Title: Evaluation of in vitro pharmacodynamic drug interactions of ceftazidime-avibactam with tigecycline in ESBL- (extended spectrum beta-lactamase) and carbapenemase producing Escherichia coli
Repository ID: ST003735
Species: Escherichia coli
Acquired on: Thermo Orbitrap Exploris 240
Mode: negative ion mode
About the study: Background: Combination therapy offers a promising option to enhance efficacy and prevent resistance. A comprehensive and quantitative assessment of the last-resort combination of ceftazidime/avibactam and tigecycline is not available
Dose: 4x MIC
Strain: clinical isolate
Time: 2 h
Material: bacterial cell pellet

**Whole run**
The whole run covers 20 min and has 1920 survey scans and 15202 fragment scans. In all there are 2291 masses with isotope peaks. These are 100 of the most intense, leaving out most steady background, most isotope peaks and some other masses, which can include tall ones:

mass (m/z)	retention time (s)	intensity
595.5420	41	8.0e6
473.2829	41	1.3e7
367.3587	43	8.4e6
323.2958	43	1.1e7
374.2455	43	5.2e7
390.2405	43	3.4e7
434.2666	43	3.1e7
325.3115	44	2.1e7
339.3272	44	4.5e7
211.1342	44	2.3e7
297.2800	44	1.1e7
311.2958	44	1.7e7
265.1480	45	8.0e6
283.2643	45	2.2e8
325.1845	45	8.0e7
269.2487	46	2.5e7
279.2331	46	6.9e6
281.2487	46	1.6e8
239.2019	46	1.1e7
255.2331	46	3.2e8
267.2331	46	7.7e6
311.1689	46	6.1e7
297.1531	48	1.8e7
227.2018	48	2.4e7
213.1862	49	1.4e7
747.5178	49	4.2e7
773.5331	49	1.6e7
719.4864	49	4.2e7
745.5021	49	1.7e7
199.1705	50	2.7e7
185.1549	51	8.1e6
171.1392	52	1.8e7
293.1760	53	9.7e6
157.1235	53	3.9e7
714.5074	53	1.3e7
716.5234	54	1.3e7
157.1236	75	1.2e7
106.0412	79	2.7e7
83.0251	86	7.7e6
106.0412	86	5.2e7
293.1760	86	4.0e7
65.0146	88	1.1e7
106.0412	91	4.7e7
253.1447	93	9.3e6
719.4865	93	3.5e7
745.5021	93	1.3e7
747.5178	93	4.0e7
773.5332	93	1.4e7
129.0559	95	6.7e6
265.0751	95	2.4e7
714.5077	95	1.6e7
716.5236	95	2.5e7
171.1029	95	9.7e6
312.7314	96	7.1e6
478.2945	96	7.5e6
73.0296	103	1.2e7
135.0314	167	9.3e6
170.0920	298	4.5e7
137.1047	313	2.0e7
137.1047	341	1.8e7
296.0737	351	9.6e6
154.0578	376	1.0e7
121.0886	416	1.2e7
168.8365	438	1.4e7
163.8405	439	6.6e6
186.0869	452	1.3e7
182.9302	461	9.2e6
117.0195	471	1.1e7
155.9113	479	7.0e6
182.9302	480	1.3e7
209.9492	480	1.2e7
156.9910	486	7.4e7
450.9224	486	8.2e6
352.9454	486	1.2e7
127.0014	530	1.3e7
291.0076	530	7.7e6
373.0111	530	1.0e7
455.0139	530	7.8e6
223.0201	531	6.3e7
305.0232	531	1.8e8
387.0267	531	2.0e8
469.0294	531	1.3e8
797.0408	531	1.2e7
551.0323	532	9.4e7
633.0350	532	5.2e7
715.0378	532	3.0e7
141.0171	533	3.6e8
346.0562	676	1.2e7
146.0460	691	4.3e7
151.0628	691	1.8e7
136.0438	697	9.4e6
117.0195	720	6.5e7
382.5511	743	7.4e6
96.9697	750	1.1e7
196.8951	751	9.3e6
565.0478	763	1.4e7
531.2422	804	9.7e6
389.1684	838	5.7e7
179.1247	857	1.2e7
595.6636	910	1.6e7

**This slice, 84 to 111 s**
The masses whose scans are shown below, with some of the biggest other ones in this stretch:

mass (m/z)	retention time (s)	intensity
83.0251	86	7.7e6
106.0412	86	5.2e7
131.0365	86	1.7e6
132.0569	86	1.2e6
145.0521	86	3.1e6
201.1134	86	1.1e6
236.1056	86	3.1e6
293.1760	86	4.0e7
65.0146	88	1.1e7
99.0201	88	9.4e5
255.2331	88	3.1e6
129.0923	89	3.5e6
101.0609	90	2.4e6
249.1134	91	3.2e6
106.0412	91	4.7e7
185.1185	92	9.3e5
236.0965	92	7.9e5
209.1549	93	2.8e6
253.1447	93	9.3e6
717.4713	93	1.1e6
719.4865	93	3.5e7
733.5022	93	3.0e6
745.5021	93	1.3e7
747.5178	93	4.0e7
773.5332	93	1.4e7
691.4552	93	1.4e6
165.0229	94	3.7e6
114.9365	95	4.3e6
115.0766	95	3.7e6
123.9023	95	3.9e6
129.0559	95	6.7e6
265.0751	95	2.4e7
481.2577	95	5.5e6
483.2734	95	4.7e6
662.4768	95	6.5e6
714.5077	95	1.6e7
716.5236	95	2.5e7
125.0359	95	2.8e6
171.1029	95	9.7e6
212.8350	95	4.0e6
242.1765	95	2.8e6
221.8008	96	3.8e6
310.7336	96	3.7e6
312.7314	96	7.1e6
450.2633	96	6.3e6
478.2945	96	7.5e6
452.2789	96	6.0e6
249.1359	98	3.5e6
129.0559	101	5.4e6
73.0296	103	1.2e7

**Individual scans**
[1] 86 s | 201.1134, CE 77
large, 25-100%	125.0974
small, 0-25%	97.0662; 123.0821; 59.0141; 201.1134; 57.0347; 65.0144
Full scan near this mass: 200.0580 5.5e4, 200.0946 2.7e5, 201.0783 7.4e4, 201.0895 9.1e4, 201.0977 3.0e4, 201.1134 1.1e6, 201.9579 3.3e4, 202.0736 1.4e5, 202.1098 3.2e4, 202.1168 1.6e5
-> [M-H]- of C10H18O4; best candidate, uncertain: COC(=O)CCCCCCCC(=O)O. Estimated probability 0.68.
Peaks:
m/z 59.0141 C2H3O2- (C8H14O2 lost)
m/z 97.0662 C6H9O- (C4H8O3 lost)
m/z 123.0821 C8H11O- (C2H6O3 lost)
m/z 125.0974 C8H13O- (C2H4O3 lost)
m/z 201.1134 C10H17O4- (precursor)
Candidates for C10H18O4 [M-H]-, with the chance of each:
COC(=O)CCCCCCCC(=O)O 0.68
other 0.32

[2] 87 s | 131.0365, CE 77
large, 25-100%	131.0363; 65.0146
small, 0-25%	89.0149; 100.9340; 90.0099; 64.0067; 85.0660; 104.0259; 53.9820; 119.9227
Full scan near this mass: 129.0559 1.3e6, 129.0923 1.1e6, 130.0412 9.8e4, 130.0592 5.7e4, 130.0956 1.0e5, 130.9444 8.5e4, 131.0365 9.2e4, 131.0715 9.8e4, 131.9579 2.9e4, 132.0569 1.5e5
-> The ion is C6H3N4-. Estimated probability 1.00. Likely class: Organonitrogen compounds.
Peaks:
m/z 64.0067 C3N2-•
m/z 65.0146 C3HN2- (C3H2N2 lost)
m/z 90.0099 C4N3- (C2H3N lost)
m/z 131.0363 C6H3N4- (precursor)

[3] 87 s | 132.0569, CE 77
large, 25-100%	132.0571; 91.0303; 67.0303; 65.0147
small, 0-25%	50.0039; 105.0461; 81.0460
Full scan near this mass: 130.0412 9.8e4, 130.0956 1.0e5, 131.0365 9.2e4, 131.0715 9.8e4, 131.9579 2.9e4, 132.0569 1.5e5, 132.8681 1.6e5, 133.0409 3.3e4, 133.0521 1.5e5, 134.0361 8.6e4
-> The ion is C7H6N3-. Estimated probability 1.00.
Peaks:
m/z 50.0039 C3N- (C4H6N2 lost)
m/z 65.0147 C3HN2- (C4H5N lost)
m/z 67.0303 C3H3N2- (C4H3N lost)
m/z 91.0303 C5H3N2- (C2H3N lost)
m/z 105.0461 C6H5N2- (HCN lost)
m/z 132.0571 C7H6N3- (precursor)

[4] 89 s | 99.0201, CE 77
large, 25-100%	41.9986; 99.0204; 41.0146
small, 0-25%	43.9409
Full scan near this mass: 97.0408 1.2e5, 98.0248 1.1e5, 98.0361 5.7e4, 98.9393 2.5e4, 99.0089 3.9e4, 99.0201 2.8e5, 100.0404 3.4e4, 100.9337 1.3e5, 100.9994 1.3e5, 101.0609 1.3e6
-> The ion is C3H3N2O2-. Estimated probability 1.00.
Peaks:
m/z 41.9986 CNO- (C2H3NO lost)
m/z 99.0204 C3H3N2O2- (precursor)
Candidates for C3H4N2O2 [M-H]-, with the chance of each:
Hydantoin, O=C1CNC(=O)N1 0.41
6-oxa-1,4-diazabicyclo[3.1.0]hex-2-en-5-ol, OC12NC=CN1O2 0.08
4-hydroxy-1,2-dihydropyrazol-3-one, O=c1[nH][nH]cc1O 0.03
other 0.48

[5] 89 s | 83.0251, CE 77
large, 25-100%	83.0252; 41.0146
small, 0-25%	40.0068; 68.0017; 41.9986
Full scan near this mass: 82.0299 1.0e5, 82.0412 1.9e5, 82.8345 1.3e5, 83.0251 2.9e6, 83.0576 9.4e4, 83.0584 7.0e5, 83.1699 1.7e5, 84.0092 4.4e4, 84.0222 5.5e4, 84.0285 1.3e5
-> Ion C3H3N2O-, likely [M-H]- of C3H4N2O; structure open. Estimated probability 0.99.
Peaks:
m/z 41.9986 CNO- (C2H3N lost)
m/z 68.0017 C2N2O-•
m/z 83.0252 C3H3N2O- (precursor)
Candidates for C3H4N2O [M-H]-, with the chance of each:
N-cyanoacetamide, CC(=O)NC#N 0.43
other 0.57

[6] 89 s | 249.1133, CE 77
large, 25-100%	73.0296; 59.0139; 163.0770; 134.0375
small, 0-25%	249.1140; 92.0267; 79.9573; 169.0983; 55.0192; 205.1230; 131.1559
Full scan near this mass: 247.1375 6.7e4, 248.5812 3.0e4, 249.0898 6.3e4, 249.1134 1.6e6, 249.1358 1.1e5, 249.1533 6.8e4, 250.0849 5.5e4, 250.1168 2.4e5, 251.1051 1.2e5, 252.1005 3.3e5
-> Ion C14H17O4-, likely [M-H]- of C14H18O4; structure open. Estimated probability 0.98.
Peaks:
m/z 55.0192 C3H3O- (C11H14O3 lost)
m/z 59.0139 C2H3O2- (C12H14O2 lost)
m/z 73.0296 C3H5O2- (C11H12O2 lost)
m/z 92.0267 C6H4O-•
m/z 134.0375 C8H6O2-•
m/z 163.0770 C10H11O2- (C4H6O2 lost)
m/z 249.1140 C14H17O4- (precursor)
Candidates for C14H18O4 [M-H]-, with the chance of each:
CCOc1ccc(C(=O)CCC(C)C(=O)O)cc1 (in silico) 0.13
other 0.87

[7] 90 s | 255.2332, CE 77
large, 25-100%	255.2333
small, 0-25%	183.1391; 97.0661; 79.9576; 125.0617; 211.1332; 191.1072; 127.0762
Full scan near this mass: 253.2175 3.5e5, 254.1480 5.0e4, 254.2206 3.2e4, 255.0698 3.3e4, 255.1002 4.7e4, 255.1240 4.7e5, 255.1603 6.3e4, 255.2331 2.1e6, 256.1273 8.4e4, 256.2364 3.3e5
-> The ion is C16H31O2-. May be an in-source fragment. Estimated probability 0.99.
Peaks:
m/z 97.0661 C6H9O- (C10H22O lost)
m/z 127.0762 C7H11O2- (C9H20 lost)
m/z 183.1391 C11H19O2- (C5H12 lost)
m/z 255.2333 C16H31O2- (precursor)

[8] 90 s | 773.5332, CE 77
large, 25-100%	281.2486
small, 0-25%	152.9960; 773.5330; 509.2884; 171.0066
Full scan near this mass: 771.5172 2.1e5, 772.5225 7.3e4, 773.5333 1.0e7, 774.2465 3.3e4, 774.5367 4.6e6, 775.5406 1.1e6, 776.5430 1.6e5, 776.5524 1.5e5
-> phosphatidylglycerol (or its isomer BMP); PG 18:1_18:1; C42H79O10P; [M-H]-.
Peaks:
m/z 152.9960 C3H6O5P-
m/z 281.2486 C18H33O2-
m/z 773.5330 C42H78O10P- (precursor)

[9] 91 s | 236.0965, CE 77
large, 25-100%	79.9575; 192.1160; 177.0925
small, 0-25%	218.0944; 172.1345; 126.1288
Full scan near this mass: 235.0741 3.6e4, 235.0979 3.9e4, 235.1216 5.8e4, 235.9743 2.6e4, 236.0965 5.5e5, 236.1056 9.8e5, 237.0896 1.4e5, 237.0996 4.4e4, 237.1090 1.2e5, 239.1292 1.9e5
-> No annotation. The spectrum may be mixed.

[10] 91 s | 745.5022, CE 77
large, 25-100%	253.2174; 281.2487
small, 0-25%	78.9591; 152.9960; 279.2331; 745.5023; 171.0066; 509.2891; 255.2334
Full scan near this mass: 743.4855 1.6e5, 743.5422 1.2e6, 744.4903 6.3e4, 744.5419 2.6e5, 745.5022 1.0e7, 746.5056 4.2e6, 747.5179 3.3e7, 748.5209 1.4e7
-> Lipid: PG 16:1_18:1 (C40H75O10P, [M-H]-).
Peaks:
m/z 78.9591 O3P-
m/z 152.9960 C3H6O5P-
m/z 253.2174 C16H29O2-
m/z 279.2331 C18H31O2-
m/z 281.2487 C18H33O2-
m/z 745.5023 C40H74O10P- (precursor)

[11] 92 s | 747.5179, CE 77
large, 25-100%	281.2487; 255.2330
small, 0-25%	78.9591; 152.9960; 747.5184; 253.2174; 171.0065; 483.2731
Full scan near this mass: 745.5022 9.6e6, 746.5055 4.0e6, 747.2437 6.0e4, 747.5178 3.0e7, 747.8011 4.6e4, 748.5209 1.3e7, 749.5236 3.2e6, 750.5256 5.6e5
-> [M-H]- of PG 16:0_18:1, C40H77O10P (rule-based lipid annotation). Chain lengths come from the fragments; sn-positions and double-bond positions are open.
Peaks:
m/z 78.9591 O3P-
m/z 152.9960 C3H6O5P-
m/z 255.2330 C16H31O2-
m/z 281.2487 C18H33O2-
m/z 747.5184 C40H76O10P- (precursor)

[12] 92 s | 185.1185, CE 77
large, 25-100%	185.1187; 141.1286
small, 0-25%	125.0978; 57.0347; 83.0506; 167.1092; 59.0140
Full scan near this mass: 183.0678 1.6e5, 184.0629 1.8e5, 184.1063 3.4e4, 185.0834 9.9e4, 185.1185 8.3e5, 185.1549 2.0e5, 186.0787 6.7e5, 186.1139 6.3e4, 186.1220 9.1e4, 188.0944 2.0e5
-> The ion is C10H17O3-. Estimated probability 1.00.
Peaks:
m/z 57.0347 C3H5O- (C7H12O2 lost)
m/z 59.0140 C2H3O2- (C8H14O lost)
m/z 83.0506 C5H7O- (C5H10O2 lost)
m/z 125.0978 C8H13O- (C2H4O2 lost)
m/z 141.1286 C9H17O- (CO2 lost)
m/z 185.1187 C10H17O3- (precursor)

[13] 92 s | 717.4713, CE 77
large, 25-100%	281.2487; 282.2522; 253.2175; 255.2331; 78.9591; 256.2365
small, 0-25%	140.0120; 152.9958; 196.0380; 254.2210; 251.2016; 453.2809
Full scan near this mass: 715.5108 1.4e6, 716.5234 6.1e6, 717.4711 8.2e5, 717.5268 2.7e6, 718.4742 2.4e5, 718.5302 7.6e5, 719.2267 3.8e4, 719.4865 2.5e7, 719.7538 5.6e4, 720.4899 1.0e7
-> The ion is C38H70O10P-. Estimated probability 1.00.
Peaks:
m/z 78.9591 O3P-
m/z 152.9958 C3H6O5P-
m/z 253.2175 C16H29O2-
m/z 255.2331 C16H31O2-
m/z 281.2487 C18H33O2-

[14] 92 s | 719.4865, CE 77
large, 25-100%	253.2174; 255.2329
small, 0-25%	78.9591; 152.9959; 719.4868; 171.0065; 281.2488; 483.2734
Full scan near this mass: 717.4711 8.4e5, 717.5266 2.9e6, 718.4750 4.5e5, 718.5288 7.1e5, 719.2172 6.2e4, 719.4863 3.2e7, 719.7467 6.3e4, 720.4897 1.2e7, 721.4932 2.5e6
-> phosphatidylglycerol (or its isomer BMP); PG 16:0_16:1; C38H73O10P; [M-H]-.
Peaks:
m/z 78.9591 O3P-
m/z 152.9959 C3H6O5P-
m/z 253.2174 C16H29O2-
m/z 255.2329 C16H31O2-
m/z 719.4868 C38H72O10P- (precursor)

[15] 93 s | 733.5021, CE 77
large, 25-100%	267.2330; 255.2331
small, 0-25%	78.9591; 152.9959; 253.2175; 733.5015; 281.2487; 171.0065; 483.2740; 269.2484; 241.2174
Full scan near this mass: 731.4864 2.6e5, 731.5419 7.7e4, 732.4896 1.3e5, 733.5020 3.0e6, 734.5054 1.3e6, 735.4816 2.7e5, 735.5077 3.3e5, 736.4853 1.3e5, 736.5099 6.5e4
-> PG 16:0_17:1, C39H75O10P, [M-H]-; phosphatidylglycerol (or its isomer BMP) by its class-specific fragments.
Peaks:
m/z 78.9591 O3P-
m/z 152.9959 C3H6O5P-
m/z 253.2175 C16H29O2-
m/z 255.2331 C16H31O2-
m/z 267.2330 C17H31O2-
m/z 281.2487 C18H33O2-
m/z 733.5015 C39H74O10P- (precursor)

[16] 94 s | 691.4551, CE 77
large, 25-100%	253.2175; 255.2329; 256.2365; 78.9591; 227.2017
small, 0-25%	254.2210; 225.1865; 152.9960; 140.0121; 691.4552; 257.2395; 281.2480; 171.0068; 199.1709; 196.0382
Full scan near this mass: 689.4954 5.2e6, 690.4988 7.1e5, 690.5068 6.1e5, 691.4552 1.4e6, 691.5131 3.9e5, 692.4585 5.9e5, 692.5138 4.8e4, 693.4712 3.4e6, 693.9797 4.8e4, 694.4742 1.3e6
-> phosphatidylglycerol (or its isomer BMP); PG 14:0_16:1; C36H69O10P; [M-H]-.
Peaks:
m/z 78.9591 O3P-
m/z 152.9960 C3H6O5P-
m/z 225.1865 C14H25O2-
m/z 227.2017 C14H27O2-
m/z 253.2175 C16H29O2-
m/z 255.2329 C16H31O2-
m/z 691.4552 C36H68O10P- (precursor)

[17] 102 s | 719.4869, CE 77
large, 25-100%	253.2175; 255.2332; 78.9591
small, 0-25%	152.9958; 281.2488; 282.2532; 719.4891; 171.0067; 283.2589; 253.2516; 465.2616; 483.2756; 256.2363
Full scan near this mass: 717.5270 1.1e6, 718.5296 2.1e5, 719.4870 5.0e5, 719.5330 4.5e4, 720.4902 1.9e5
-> Fragments are those of a phosphatidylglycerol (or its isomer BMP). Mass fits PG 16:0_16:1, C38H73O10P, as [M-H]-.
Peaks:
m/z 78.9591 O3P-
m/z 152.9958 C3H6O5P-
m/z 253.2175 C16H29O2-
m/z 255.2332 C16H31O2-
m/z 281.2488 C18H33O2-
m/z 719.4891 C38H72O10P- (precursor)

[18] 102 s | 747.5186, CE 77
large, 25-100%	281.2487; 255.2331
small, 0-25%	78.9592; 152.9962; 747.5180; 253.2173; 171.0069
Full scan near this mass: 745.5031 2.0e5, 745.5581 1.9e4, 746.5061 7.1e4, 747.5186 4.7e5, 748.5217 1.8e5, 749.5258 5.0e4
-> PG 16:0_18:1, C40H77O10P, [M-H]-; phosphatidylglycerol (or its isomer BMP) by its class-specific fragments.
Peaks:
m/z 78.9592 O3P-
m/z 152.9962 C3H6O5P-
m/z 253.2173 C16H29O2-
m/z 255.2331 C16H31O2-
m/z 281.2487 C18H33O2-
m/z 747.5180 C40H76O10P- (precursor)

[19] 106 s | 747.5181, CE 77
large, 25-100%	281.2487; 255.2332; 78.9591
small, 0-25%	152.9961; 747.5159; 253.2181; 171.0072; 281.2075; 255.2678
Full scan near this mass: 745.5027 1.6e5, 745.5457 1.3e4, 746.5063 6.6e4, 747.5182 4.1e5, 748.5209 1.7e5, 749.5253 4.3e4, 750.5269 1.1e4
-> PG 16:0_18:1, C40H77O10P, [M-H]-; phosphatidylglycerol (or its isomer BMP) by its class-specific fragments.
Peaks:
m/z 78.9591 O3P-
m/z 152.9961 C3H6O5P-
m/z 253.2181 C16H29O2-
m/z 255.2332 C16H31O2-
m/z 281.2487 C18H33O2-
m/z 747.5159 C40H76O10P- (precursor)

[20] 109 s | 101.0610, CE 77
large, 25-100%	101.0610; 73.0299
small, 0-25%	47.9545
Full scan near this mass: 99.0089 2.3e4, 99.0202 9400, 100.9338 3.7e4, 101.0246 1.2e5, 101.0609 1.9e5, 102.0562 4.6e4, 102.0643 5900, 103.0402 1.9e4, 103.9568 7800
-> Ion C5H9O2-, likely [M-H]- of C5H10O2; structure open. A better scan would help confirm this. Estimated probability 0.81.
Peaks:
m/z 73.0299 C3H5O2- (C2H4 lost)
m/z 101.0610 C5H9O2- (precursor)
Candidates for C5H10O2 [M-H]-, with the chance of each:
2-methylcyclobutane-1,1-diol, CC1CCC1(O)O 0.33
Ethyl propionate, CCOC(=O)CC 0.04
other 0.63

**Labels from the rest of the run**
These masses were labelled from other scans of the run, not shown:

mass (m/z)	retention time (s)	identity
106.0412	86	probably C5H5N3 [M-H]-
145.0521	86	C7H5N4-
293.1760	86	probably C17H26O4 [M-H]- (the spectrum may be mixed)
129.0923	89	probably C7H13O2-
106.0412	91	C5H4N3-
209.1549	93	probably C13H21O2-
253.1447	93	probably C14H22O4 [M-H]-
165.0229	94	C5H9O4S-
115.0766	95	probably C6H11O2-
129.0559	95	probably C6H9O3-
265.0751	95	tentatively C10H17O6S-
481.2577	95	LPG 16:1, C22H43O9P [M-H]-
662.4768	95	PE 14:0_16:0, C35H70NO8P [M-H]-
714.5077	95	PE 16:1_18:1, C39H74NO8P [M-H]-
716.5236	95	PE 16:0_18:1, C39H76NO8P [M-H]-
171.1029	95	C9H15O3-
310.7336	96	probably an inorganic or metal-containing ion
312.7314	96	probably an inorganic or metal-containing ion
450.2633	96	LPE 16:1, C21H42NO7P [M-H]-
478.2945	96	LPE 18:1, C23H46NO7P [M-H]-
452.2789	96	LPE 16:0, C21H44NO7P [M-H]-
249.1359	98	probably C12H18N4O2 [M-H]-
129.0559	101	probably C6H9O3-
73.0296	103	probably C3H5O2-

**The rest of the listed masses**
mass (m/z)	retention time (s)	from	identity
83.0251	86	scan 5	probably C3H4N2O [M-H]-
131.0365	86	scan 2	C6H3N4-
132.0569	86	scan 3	C7H6N3-
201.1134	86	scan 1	tentatively COC(=O)CCCCCCCC(=O)O, C10H18O4 [M-H]-
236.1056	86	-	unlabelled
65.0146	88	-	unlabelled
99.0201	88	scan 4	C3H3N2O2-
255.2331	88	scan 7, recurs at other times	C16H31O2- (perhaps background, or a peak's tail)
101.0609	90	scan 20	probably C5H10O2 [M-H]-
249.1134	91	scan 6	probably C14H18O4 [M-H]-
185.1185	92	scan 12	C10H17O3-
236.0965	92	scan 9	unlabelled
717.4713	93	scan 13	C38H70O10P-
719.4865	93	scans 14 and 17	PG 16:0_16:1 or its isomer BMP, C38H73O10P [M-H]-
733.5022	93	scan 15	PG 16:0_17:1 or its isomer BMP, C39H75O10P [M-H]-
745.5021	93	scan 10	PG 16:1_18:1 or its isomer BMP, C40H75O10P [M-H]-
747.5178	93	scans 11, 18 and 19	PG 16:0_18:1 or its isomer BMP, C40H77O10P [M-H]-
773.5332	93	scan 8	PG 18:1_18:1 or its isomer BMP, C42H79O10P [M-H]-
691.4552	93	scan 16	PG 14:0_16:1 or its isomer BMP, C36H69O10P [M-H]-
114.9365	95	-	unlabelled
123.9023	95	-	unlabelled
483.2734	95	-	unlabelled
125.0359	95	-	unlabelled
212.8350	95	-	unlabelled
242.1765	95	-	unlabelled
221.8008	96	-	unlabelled